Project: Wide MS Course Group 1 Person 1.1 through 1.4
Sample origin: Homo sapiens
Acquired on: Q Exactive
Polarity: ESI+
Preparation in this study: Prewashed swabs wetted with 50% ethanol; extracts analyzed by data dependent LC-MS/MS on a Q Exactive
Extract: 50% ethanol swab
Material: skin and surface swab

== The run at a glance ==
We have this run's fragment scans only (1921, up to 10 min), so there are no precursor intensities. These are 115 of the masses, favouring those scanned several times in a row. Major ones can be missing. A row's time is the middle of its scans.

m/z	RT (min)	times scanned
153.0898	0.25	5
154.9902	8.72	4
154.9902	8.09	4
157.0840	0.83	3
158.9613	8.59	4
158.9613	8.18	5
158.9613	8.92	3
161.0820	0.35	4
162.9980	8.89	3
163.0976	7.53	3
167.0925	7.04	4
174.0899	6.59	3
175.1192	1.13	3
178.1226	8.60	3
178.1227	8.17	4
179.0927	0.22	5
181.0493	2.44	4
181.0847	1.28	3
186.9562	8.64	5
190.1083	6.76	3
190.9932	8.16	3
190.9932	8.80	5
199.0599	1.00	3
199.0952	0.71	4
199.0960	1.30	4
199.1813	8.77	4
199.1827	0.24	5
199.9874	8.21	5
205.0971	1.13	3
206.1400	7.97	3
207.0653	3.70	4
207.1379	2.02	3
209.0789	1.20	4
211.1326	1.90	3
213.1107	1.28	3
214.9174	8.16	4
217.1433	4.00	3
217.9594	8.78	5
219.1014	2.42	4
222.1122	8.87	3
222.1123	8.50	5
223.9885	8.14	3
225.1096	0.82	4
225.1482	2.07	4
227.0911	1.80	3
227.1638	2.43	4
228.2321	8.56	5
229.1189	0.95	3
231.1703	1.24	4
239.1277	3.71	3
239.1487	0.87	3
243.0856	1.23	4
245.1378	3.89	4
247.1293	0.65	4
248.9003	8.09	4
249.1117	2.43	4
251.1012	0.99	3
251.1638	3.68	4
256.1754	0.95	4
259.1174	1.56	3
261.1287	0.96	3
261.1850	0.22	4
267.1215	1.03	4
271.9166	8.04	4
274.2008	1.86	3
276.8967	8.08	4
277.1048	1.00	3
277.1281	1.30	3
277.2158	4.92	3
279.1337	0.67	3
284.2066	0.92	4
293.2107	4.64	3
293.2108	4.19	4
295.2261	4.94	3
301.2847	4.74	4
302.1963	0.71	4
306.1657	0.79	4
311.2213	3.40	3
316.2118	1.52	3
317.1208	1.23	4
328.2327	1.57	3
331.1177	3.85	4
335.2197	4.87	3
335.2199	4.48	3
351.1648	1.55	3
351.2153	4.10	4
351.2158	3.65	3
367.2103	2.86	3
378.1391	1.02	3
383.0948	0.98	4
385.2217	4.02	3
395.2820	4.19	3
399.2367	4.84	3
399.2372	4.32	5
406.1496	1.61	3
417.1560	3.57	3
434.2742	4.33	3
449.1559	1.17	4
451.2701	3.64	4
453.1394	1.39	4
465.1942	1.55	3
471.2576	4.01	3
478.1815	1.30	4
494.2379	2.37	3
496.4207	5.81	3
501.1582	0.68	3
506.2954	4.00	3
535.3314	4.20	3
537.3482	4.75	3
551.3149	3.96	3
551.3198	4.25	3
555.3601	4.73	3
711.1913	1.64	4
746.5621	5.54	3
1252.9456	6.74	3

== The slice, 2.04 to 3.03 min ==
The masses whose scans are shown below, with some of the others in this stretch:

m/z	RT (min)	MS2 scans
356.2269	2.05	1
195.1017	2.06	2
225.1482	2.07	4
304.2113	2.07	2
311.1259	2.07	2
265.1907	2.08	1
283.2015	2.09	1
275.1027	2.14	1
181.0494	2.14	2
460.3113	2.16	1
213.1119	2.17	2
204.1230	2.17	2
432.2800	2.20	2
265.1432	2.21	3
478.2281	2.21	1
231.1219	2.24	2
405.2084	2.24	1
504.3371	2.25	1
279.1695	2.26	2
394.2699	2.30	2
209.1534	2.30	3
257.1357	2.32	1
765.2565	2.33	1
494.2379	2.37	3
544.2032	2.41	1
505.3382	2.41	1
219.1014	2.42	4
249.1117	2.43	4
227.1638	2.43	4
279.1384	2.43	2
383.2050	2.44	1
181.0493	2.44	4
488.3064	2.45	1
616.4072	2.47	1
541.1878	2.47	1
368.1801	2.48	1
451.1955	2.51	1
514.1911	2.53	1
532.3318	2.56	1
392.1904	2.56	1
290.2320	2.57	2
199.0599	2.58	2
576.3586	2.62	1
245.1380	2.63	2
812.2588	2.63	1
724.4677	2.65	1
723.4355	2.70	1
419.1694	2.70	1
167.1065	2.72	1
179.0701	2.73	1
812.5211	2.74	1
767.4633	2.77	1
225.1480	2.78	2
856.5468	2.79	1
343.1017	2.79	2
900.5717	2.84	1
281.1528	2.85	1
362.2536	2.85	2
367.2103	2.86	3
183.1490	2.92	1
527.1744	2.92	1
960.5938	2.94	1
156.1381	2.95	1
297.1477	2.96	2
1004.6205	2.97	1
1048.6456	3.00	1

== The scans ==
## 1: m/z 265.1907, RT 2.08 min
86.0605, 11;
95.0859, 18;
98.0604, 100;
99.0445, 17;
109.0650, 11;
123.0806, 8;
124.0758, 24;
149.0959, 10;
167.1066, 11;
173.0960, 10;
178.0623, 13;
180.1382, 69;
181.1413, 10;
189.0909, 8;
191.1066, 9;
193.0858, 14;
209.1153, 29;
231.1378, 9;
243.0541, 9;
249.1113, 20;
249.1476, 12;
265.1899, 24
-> Best ion formula, uncertain: C15H25N2O2+.
Peaks:
m/z 265.1899 C15H25N2O2+ precursor
m/z 191.1066 C12H15O2+ (C3H10N2 lost)
m/z 180.1382 C11H18NO+ (C4H7NO lost)
m/z 173.0960 C12H13O+
m/z 167.1066 C10H15O2+ (C5H10N2 lost)
m/z 149.0959 C10H13O+ (C5H12N2O lost)
m/z 124.0758 C7H10NO+ (C8H15NO lost)
m/z 123.0806 C8H11O+ (C7H14N2O lost)
m/z 109.0650 C7H9O+ (C8H16N2O lost)
m/z 99.0445 C5H7O2+ (C10H18N2 lost)
m/z 98.0604 C5H8NO+ (C10H17NO lost)
m/z 95.0859 C7H11+ (C8H14N2O2 lost)
m/z 86.0605 C4H8NO+ (C11H17NO lost)

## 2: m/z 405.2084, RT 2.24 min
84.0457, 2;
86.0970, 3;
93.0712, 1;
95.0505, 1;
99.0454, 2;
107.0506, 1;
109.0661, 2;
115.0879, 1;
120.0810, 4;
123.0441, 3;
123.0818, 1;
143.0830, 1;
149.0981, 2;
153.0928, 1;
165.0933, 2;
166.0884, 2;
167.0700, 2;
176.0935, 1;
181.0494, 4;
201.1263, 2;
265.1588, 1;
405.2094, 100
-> Small ions: 123.0441 C7H7O2+, 120.0810 C8H10N+, 86.0970 C5H12N+. Formula: undetermined. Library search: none.

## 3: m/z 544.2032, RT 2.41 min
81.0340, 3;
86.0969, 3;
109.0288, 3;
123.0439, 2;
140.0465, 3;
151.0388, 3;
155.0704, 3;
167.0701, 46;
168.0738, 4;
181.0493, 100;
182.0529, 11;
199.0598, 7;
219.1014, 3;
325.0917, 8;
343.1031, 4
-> Ion C24H34NO13+, likely [M+NH4]+ of C24H30O13; structure open. Likely class: Tannins.
Peaks:
m/z 325.0917 C15H17O8+
m/z 199.0598 C9H11O5+
m/z 181.0493 C9H9O4+
m/z 167.0701 C9H11O3+
Chance of each structure for C24H30O13 [M+NH4]+:
COc1cc(C(=O)OCC2OC(Oc3c(OC)cc(CO)cc3OC)C(O)C(O)C2O)cc(OC)c1O (in silico), p=0.18
COc1cc(COC2OC(COC(=O)c3cc(OC)c(O)c(OC)c3)C(O)C(O)C2O)cc(OC)c1O (in silico), p=0.03
none of these, p=0.79

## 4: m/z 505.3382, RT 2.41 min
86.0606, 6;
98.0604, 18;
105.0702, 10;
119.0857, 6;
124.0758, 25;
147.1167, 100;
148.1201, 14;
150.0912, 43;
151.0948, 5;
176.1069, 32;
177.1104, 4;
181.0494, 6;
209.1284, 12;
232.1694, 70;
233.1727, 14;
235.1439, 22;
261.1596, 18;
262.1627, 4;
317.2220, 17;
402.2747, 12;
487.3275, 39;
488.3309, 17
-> Mass differences fit H2O to 487.3275. Ranked ion formulas (unconfirmed): C27H45N4O5+ 0.58. Top candidate: [M+H]+ of C27H44N4O5. Assuming C27H45N4O5+: peaks explained: 487.3275 C27H43N4O4+, 402.2747 C23H36N3O3+, 317.2220 C19H29N2O2+, 261.1596 C15H21N2O2+, 235.1439 C13H19N2O2+, 232.1694 C15H22NO+, 209.1284 C11H17N2O2+, 181.0494 C9H9O4+, 176.1069 C11H14NO+, 150.0912 C9H12NO+, 147.1167 C11H15+, 124.0758 C7H10NO+, 119.0857 C9H11+, 105.0702 C8H9+, 98.0604 C5H8NO+, 86.0606 C4H8NO+. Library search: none.

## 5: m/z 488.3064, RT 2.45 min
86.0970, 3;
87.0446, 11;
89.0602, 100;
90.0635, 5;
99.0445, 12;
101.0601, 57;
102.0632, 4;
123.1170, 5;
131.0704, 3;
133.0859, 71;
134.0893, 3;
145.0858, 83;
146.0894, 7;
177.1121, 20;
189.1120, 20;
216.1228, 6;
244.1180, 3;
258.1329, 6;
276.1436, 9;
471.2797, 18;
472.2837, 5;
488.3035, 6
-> Tentatively CCOC(=O)CCOCCOCCOCCOCCOCCOCCOCCOCCO (C21H42O11, [M+NH4]+).
Peaks:
m/z 488.3035 C21H46NO11+ precursor
m/z 471.2797 C21H43O11+ (NH3 lost)
m/z 258.1329 C12H20NO5+
m/z 216.1228 C10H18NO4+
m/z 189.1120 C9H17O4+
m/z 177.1121 C8H17O4+
m/z 145.0858 C7H13O3+
m/z 133.0859 C6H13O3+
m/z 123.1170 C9H15+
m/z 101.0601 C5H9O2+
m/z 99.0445 C5H7O2+
m/z 89.0602 C4H9O2+
m/z 87.0446 C4H7O2+
Chance of each structure for C21H42O11 [M+NH4]+:
CCOC(=O)CCOCCOCCOCCOCCOCCOCCOCCOCCO, p=0.63
none of these, p=0.37

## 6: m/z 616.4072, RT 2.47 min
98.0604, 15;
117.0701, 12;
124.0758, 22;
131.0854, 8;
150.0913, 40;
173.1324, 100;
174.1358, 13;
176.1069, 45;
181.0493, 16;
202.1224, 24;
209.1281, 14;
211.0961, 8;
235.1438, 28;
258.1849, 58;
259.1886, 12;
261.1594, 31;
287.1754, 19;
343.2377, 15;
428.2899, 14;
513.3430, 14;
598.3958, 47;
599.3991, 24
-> Small ions: 173.1324 C13H17+, 150.0913 C9H12NO+, 131.0854 C10H11+, 124.0758 C7H10NO+, 117.0701 C9H9+, 98.0604 C5H8NO+. Formula: undetermined. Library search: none.

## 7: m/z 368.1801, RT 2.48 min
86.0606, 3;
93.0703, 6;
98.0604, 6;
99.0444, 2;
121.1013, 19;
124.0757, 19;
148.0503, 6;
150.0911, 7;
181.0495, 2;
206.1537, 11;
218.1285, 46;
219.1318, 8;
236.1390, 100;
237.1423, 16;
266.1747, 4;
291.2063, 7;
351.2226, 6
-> Ion C17H26N3O6+, likely [M+H]+ of C17H25N3O6; structure open. Likely class: Pyrimidine nucleosides.
Peaks:
m/z 236.1390 C12H18N3O2+ (C5H8O4 lost)
m/z 218.1285 C12H16N3O+ (C5H10O5 lost)
m/z 206.1537 C13H20NO+ (C4H6N2O5 lost)
m/z 150.0911 C9H12NO+
m/z 148.0503 C7H6N3O+
m/z 124.0757 C7H10NO+
m/z 121.1013 C9H13+
m/z 98.0604 C5H8NO+
m/z 93.0703 C7H9+
Chance of each structure for C17H25N3O6 [M+H]+:
CCCCCC(O)c1cnc2ccn(C3OC(CO)C(O)C3O)c(=O)n12 (in silico), p=0.15
none of these, p=0.85

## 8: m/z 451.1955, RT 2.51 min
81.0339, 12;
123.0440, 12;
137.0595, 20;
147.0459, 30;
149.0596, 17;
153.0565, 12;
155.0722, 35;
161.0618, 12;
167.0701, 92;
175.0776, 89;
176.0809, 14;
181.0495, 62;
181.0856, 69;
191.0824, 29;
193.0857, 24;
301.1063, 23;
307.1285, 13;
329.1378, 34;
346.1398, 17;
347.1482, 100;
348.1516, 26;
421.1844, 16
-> Ion C23H31O9+, likely [M+H]+ of C23H30O9; structure open.
Peaks:
m/z 421.1844 C22H29O8+ (CH2O lost)
m/z 347.1482 C19H23O6+ (C4H8O3 lost)
m/z 346.1398 C19H22O6+•
m/z 329.1378 C19H21O5+ (C4H10O4 lost)
m/z 301.1063 C17H17O5+ (C6H14O4 lost)
m/z 193.0857 C11H13O3+
m/z 181.0856 C10H13O3+
m/z 181.0495 C9H9O4+
m/z 167.0701 C9H11O3+
m/z 149.0596 C9H9O2+
m/z 137.0595 C8H9O2+
m/z 123.0440 C7H7O2+
m/z 81.0339 C5H5O+

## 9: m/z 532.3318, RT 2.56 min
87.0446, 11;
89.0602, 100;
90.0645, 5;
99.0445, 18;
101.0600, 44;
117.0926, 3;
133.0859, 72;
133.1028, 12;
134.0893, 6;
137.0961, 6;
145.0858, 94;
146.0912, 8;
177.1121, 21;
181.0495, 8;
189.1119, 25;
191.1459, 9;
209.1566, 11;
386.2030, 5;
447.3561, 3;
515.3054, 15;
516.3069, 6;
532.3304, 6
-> Tentatively CCOC(=O)CCOCCOCCOCCOCCOCCOCCOCCOCCOCCO (C23H46O12, [M+NH4]+). Likely class: Carboxylic acids and derivatives.
Peaks:
m/z 532.3304 C23H50NO12+ precursor
m/z 515.3054 C23H47O12+ (NH3 lost)
m/z 386.2030 C15H32NO10+ (C8H18O2 lost)
m/z 189.1119 C9H17O4+
m/z 181.0495 C9H9O4+
m/z 177.1121 C8H17O4+
m/z 145.0858 C7H13O3+
m/z 137.0961 C9H13O+
m/z 133.0859 C6H13O3+
m/z 101.0600 C5H9O2+
m/z 99.0445 C5H7O2+
m/z 89.0602 C4H9O2+
m/z 87.0446 C4H7O2+
Chance of each structure for C23H46O12 [M+NH4]+:
CCOC(=O)CCOCCOCCOCCOCCOCCOCCOCCOCCOCCO, p=0.62
OCCOCCOCCOCCOCCOCCOCCOCCOCCOCCOCC1CO1, p=0.06
none of these, p=0.32

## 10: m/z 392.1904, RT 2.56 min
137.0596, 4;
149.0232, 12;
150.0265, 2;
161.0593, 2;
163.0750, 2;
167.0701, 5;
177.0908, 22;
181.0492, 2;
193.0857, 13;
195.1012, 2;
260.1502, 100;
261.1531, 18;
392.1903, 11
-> Probably not a sample metabolite as such: magnesium adduct ion, MgC16H33N2O5Cl+.

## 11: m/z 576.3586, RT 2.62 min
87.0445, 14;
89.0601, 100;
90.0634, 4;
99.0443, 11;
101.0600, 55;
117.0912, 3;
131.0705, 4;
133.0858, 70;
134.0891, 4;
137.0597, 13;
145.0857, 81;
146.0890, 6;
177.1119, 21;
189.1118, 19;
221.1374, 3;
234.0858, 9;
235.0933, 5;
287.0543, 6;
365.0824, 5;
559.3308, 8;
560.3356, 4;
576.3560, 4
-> Ranked ion formulas (unconfirmed): C25H54NO13+ 0.69. Top candidate: [M+NH4]+ of C25H50O13. Assuming C25H54NO13+: fragment formulas: 559.3308 C25H51O13+, 189.1118 C9H17O4+, 177.1119 C8H17O4+, 145.0857 C7H13O3+, 137.0597 C8H9O2+, 133.0858 C6H13O3+, 101.0600 C5H9O2+, 99.0443 C5H7O2+, 89.0601 C4H9O2+, 87.0445 C4H7O2+. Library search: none. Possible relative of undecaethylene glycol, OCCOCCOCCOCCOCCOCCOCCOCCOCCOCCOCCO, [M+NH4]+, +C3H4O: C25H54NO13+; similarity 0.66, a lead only.

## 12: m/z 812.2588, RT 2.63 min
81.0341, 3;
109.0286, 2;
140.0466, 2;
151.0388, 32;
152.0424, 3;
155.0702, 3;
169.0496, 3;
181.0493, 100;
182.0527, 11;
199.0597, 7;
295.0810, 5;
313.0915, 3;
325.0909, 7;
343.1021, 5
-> Ion C36H46NO20+, likely [M+NH4]+ of C36H42O20; structure open. Likely class: Tannins.
Peaks:
m/z 343.1021 C15H19O9+
m/z 325.0909 C15H17O8+
m/z 295.0810 C14H15O7+
m/z 199.0597 C9H11O5+
m/z 181.0493 C9H9O4+
m/z 151.0388 C8H7O3+
Chance of each structure for C36H42O20 [M+NH4]+:
COc1cc(OC2OC(COC(=O)c3ccc(OC4OC(COC(=O)c5cc(OC)c(O)c(OC)c5)C(O)C(O)C4O)c(OC)c3)C(O)C(O)C2O)ccc1O, p=0.16
COc1cc(O)ccc1OC1OC(COC(=O)c2ccc(OC3OC(COC(=O)c4cc(OC)c(O)c(OC)c4)C(O)C(O)C3O)c(OC)c2)C(O)C(O)C1O, p=0.06
COc1cc(C(=O)OCC2OC(Oc3ccc(OC4OC(COC(=O)c5cc(OC)c(O)c(OC)c5)C(O)C(O)C4O)cc3OC)C(O)C(O)C2O)ccc1O, p=0.05
none of these, p=0.73

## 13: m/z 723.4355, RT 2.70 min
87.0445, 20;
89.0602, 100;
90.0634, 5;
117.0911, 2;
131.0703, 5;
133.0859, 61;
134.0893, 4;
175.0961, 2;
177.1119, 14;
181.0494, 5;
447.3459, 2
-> C32H66O17, seen as [M+H]+; assigned to HO-PEG16-OH, OCCOCCOCCOCCOCCOCCOCCOCCOCCOCCOCCOCCOCCOCCOCCOCCO. Likely class: Organooxygen compounds.
Peaks:
m/z 181.0494 C9H9O4+
m/z 177.1119 C8H17O4+ from *CCOCCOCCOCCO
m/z 133.0859 C6H13O3+ from *CCOCCOCCO
m/z 131.0703 C6H11O3+
m/z 89.0602 C4H9O2+ from *CCOCCO
m/z 87.0445 C4H7O2+
Chance of each structure for C32H66O17 [M+H]+:
HO-PEG16-OH, OCCOCCOCCOCCOCCOCCOCCOCCOCCOCCOCCOCCOCCOCCOCCOCCO, p=0.95
none of these, p=0.05

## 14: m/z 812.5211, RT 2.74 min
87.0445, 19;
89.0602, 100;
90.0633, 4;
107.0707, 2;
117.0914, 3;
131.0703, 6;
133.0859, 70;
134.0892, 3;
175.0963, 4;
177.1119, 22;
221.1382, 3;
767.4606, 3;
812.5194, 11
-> Ion C36H78NO18+, likely [M+NH4]+ of C36H74O18; structure open. Likely class: Organooxygen compounds.
Peaks:
m/z 812.5194 C36H78NO18+ precursor
m/z 177.1119 C8H17O4+
m/z 175.0963 C8H15O4+
m/z 133.0859 C6H13O3+
m/z 131.0703 C6H11O3+
m/z 89.0602 C4H9O2+
m/z 87.0445 C4H7O2+

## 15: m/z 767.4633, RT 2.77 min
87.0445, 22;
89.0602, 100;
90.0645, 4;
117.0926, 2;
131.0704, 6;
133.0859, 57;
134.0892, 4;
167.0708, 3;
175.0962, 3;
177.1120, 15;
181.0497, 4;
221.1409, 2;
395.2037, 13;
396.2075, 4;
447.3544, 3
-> Likely HO-PEG17-OH, OCCOCCOCCOCCOCCOCCOCCOCCOCCOCCOCCOCCOCCOCCOCCOCCOCCO (C34H70O18, [M+H]+). Likely class: Organooxygen compounds.
Peaks:
m/z 177.1120 C8H17O4+ from *CCOCCOCCOCCO
m/z 133.0859 C6H13O3+ from *CCOCCOCCO
m/z 131.0704 C6H11O3+
m/z 89.0602 C4H9O2+ from *CCOCCO
m/z 87.0445 C4H7O2+
Chance of each structure for C34H70O18 [M+H]+:
HO-PEG17-OH, OCCOCCOCCOCCOCCOCCOCCOCCOCCOCCOCCOCCOCCOCCOCCOCCOCCO, p=0.80
none of these, p=0.20

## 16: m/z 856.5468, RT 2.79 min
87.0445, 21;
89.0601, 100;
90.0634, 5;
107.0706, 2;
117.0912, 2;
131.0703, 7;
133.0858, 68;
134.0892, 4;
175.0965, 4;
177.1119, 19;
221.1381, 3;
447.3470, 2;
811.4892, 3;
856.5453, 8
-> Best ion formula, uncertain: C38H82NO19+. Likely class: Organooxygen compounds.
Peaks:
m/z 856.5453 C38H82NO19+ precursor
m/z 177.1119 C8H17O4+
m/z 175.0965 C8H15O4+
m/z 133.0858 C6H13O3+
m/z 131.0703 C6H11O3+
m/z 89.0601 C4H9O2+
m/z 87.0445 C4H7O2+
Chance of each structure for C38H78O19 [M+NH4]+:
CCC(CO)(COCCOCCOCCOCCOCCOCCOCCOCCO)COCCOCCOCCOCCOCCOCCOCCOCCO (in silico), p=0.08
OCCOCCOCCOCCOCCOCCOCCOCCOCCCCOCCOCCOCCOCCOCCOCCOCCOCCOCCO, p=0.04
none of these, p=0.88

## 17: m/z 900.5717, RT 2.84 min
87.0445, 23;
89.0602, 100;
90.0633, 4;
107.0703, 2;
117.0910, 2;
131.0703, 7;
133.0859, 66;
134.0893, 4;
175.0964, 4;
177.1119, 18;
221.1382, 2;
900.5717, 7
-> Best ion formula, uncertain: C40H86NO20+.
Peaks:
m/z 900.5717 C40H86NO20+ precursor
m/z 177.1119 C8H17O4+
m/z 133.0859 C6H13O3+
m/z 131.0703 C6H11O3+
m/z 89.0602 C4H9O2+
m/z 87.0445 C4H7O2+

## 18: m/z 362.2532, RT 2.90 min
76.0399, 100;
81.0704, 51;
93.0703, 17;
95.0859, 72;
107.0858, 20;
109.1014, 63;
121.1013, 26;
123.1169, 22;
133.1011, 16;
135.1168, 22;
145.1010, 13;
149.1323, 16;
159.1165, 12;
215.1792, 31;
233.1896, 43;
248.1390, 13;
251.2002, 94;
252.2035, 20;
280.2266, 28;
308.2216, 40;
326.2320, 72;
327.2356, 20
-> Ion C18H36NO6+, likely [M+H]+ of C18H35NO6; structure open. Likely class: Carboxylic acids and derivatives.
Peaks:
m/z 326.2320 C18H32NO4+ (2 H2O lost)
m/z 308.2216 C18H30NO3+ (3 H2O lost)
m/z 280.2266 C17H30NO2+
m/z 251.2002 C16H27O2+
m/z 233.1896 C16H25O+
m/z 215.1792 C16H23+
m/z 159.1165 C12H15+
m/z 149.1323 C11H17+
m/z 145.1010 C11H13+
m/z 135.1168 C10H15+
m/z 133.1011 C10H13+
m/z 123.1169 C9H15+
m/z 121.1013 C9H13+
m/z 109.1014 C8H13+
m/z 107.0858 C8H11+
m/z 95.0859 C7H11+
m/z 93.0703 C7H9+
m/z 81.0704 C6H9+
m/z 76.0399 C2H6NO2+
Chance of each structure for C18H35NO6 [M+H]+:
O=C(O)CNC(=O)CCCCCCCC(O)C(O)CCCCCCO (in silico), p=0.16
none of these, p=0.84

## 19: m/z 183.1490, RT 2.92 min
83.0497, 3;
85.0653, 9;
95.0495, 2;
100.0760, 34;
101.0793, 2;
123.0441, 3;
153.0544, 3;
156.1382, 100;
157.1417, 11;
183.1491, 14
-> Ion C10H19N2O+, likely [M+H]+ of C10H18N2O; structure open.
Peaks:
m/z 183.1491 C10H19N2O+ precursor
m/z 156.1382 C9H18NO+ (HCN lost)
m/z 100.0760 C5H10NO+ (C5H9N lost)
m/z 85.0653 C5H9O+ (C5H10N2 lost)

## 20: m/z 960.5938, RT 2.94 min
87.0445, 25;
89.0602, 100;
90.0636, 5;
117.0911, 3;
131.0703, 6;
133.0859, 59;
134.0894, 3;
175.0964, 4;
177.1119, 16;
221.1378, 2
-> Likely OCCOCCOCCOCCOCCOCCOCCOCCOCCOCCOCCOCCOCCOCCOCCOCCOCCOCCOCCOCCOCCO (C42H86O22, [M+NH4]+).
Peaks:
m/z 177.1119 C8H17O4+ from *CCOCCOCCOCCO
m/z 133.0859 C6H13O3+ from *CCOCCOCCO
m/z 131.0703 C6H11O3+
m/z 89.0602 C4H9O2+ from *CCOCCO
m/z 87.0445 C4H7O2+
Chance of each structure for C42H86O22 [M+NH4]+:
OCCOCCOCCOCCOCCOCCOCCOCCOCCOCCOCCOCCOCCOCCOCCOCCOCCOCCOCCOCCOCCO, p=0.77
none of these, p=0.23

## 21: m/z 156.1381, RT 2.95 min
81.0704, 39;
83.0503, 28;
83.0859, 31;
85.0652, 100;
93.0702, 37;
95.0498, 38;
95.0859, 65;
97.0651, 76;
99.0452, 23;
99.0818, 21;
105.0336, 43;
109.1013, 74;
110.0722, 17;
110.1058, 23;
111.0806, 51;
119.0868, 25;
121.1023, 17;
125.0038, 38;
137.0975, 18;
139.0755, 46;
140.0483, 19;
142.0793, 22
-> Ion formula C9H18NO+; adduct and structure open.
Peaks:
m/z 111.0806 C7H11O+ (C2H7N lost)
m/z 109.1013 C8H13+ (CH5NO lost)
m/z 97.0651 C6H9O+ (C3H9N lost)
m/z 95.0859 C7H11+ (C2H7NO lost)
m/z 93.0702 C7H9+
m/z 85.0652 C5H9O+ (C4H9N lost)
m/z 83.0859 C6H11+ (C3H7NO lost)
m/z 81.0704 C6H9+ (C3H9NO lost)

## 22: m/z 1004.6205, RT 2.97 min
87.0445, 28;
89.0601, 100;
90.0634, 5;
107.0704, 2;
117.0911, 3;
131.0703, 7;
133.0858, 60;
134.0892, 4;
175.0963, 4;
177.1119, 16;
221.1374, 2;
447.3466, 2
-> Likely OCCOCCOCCOCCOCCOCCOCCOCCOCCOCCOCCOCCOCCOCCOCCOCCOCCOCCOCCOCCOCCOCCO (C44H90O23, [M+NH4]+). Likely class: Organooxygen compounds.
Peaks:
m/z 177.1119 C8H17O4+ from *CCOCCOCCOCCO
m/z 133.0858 C6H13O3+ from *CCOCCOCCO
m/z 131.0703 C6H11O3+
m/z 89.0601 C4H9O2+ from *CCOCCO
m/z 87.0445 C4H7O2+
Chance of each structure for C44H90O23 [M+NH4]+:
OCCOCCOCCOCCOCCOCCOCCOCCOCCOCCOCCOCCOCCOCCOCCOCCOCCOCCOCCOCCOCCOCCO, p=0.75
none of these, p=0.25

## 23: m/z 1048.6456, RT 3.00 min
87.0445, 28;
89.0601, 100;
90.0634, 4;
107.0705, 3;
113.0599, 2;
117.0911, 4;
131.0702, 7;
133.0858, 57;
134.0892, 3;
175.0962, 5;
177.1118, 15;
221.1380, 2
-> Tentatively OCCOCCOCCOCCOCCOCCOCCOCCOCCOCCOCCOCCOCCOCCOCCOCCOCCOCCOCCOCCOCCOCCOCCO (C46H94O24, [M+NH4]+).
Peaks:
m/z 177.1118 C8H17O4+
m/z 175.0962 C8H15O4+
m/z 133.0858 C6H13O3+
m/z 131.0702 C6H11O3+
m/z 89.0601 C4H9O2+
m/z 87.0445 C4H7O2+
Chance of each structure for C46H94O24 [M+NH4]+:
OCCOCCOCCOCCOCCOCCOCCOCCOCCOCCOCCOCCOCCOCCOCCOCCOCCOCCOCCOCCOCCOCCOCCO, p=0.67
none of these, p=0.33

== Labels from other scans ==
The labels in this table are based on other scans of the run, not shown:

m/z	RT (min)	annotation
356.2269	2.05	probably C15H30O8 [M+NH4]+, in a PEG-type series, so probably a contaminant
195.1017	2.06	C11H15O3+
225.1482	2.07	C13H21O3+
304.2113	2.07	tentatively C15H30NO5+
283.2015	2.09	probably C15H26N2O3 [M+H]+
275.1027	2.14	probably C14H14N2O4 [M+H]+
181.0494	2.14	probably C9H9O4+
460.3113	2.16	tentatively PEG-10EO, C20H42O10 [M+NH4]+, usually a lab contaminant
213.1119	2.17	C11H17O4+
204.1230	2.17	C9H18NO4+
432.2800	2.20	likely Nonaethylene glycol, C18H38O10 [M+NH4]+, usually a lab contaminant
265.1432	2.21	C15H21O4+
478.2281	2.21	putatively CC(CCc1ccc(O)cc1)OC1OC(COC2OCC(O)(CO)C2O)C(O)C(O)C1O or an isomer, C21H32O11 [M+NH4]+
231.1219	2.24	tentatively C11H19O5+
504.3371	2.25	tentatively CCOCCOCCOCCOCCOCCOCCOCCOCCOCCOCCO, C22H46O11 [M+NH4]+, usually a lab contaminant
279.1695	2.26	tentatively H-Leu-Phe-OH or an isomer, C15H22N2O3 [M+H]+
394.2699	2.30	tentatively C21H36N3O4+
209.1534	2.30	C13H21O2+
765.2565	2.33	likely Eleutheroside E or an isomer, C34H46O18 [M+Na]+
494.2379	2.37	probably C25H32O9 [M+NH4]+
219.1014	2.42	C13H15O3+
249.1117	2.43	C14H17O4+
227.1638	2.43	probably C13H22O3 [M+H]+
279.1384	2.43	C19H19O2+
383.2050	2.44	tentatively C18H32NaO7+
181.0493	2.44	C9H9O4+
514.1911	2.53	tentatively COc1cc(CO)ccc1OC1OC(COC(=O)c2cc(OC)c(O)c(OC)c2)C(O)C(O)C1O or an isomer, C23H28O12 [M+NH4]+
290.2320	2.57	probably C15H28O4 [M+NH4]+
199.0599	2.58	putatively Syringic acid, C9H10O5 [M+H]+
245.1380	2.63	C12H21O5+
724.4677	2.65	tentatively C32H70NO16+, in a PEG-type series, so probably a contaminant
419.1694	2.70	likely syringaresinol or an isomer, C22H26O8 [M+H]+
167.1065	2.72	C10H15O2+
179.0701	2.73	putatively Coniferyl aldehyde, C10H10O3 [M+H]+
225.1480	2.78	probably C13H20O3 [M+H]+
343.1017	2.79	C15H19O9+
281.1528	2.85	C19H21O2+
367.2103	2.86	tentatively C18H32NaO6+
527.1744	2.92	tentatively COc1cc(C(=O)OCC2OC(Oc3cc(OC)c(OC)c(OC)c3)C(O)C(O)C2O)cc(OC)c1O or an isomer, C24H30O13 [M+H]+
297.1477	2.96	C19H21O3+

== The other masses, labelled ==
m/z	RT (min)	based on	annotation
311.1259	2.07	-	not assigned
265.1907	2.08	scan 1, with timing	probably [M+H-H2O]+ of the molecule that gives 283.2015 (C15H26N2O3)
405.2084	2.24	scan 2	not assigned
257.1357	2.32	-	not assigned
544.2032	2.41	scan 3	probably C24H30O13 [M+NH4]+
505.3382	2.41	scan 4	not assigned
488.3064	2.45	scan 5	tentatively CCOC(=O)CCOCCOCCOCCOCCOCCOCCOCCOCCO, C21H42O11 [M+NH4]+, usually a lab contaminant
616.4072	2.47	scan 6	not assigned
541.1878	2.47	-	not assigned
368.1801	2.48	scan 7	probably C17H25N3O6 [M+H]+
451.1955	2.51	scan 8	probably C23H30O9 [M+H]+
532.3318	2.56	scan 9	tentatively CCOC(=O)CCOCCOCCOCCOCCOCCOCCOCCOCCOCCO, C23H46O12 [M+NH4]+, usually a lab contaminant
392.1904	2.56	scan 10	probably a magnesium adduct ion
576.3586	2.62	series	probably an ethoxylated polymer, one of a series with steps of C2H4O
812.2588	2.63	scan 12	probably C36H42O20 [M+NH4]+
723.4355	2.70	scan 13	HO-PEG16-OH, C32H66O17 [M+H]+, usually a lab contaminant
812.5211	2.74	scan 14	probably C36H74O18 [M+NH4]+, in a PEG-type series, so probably a contaminant
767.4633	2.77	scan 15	likely HO-PEG17-OH, C34H70O18 [M+H]+, usually a lab contaminant
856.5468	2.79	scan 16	tentatively C38H82NO19+, in a PEG-type series, so probably a contaminant
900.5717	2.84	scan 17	tentatively C40H86NO20+, in a PEG-type series, so probably a contaminant
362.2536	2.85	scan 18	probably C18H35NO6 [M+H]+
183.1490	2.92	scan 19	probably C10H18N2O [M+H]+
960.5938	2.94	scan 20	likely OCCOCCOCCOCCOCCOCCOCCOCCOCCOCCOCCOCCOCCOCCOCCOCCOCCOCCOCCOCCOCCO, C42H86O22 [M+NH4]+, usually a lab contaminant
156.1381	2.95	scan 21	C9H18NO+
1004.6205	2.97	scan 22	likely OCCOCCOCCOCCOCCOCCOCCOCCOCCOCCOCCOCCOCCOCCOCCOCCOCCOCCOCCOCCOCCOCCO, C44H90O23 [M+NH4]+, usually a lab contaminant
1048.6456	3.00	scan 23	tentatively OCCOCCOCCOCCOCCOCCOCCOCCOCCOCCOCCOCCOCCOCCOCCOCCOCCOCCOCCOCCOCCOCCOCCO, C46H94O24 [M+NH4]+, usually a lab contaminant

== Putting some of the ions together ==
- At 2.09 min, 2 masses probably come from one molecule, C15H26N2O3: 283.2015 [M+H]+ and 265.1907 [M+H-H2O]+.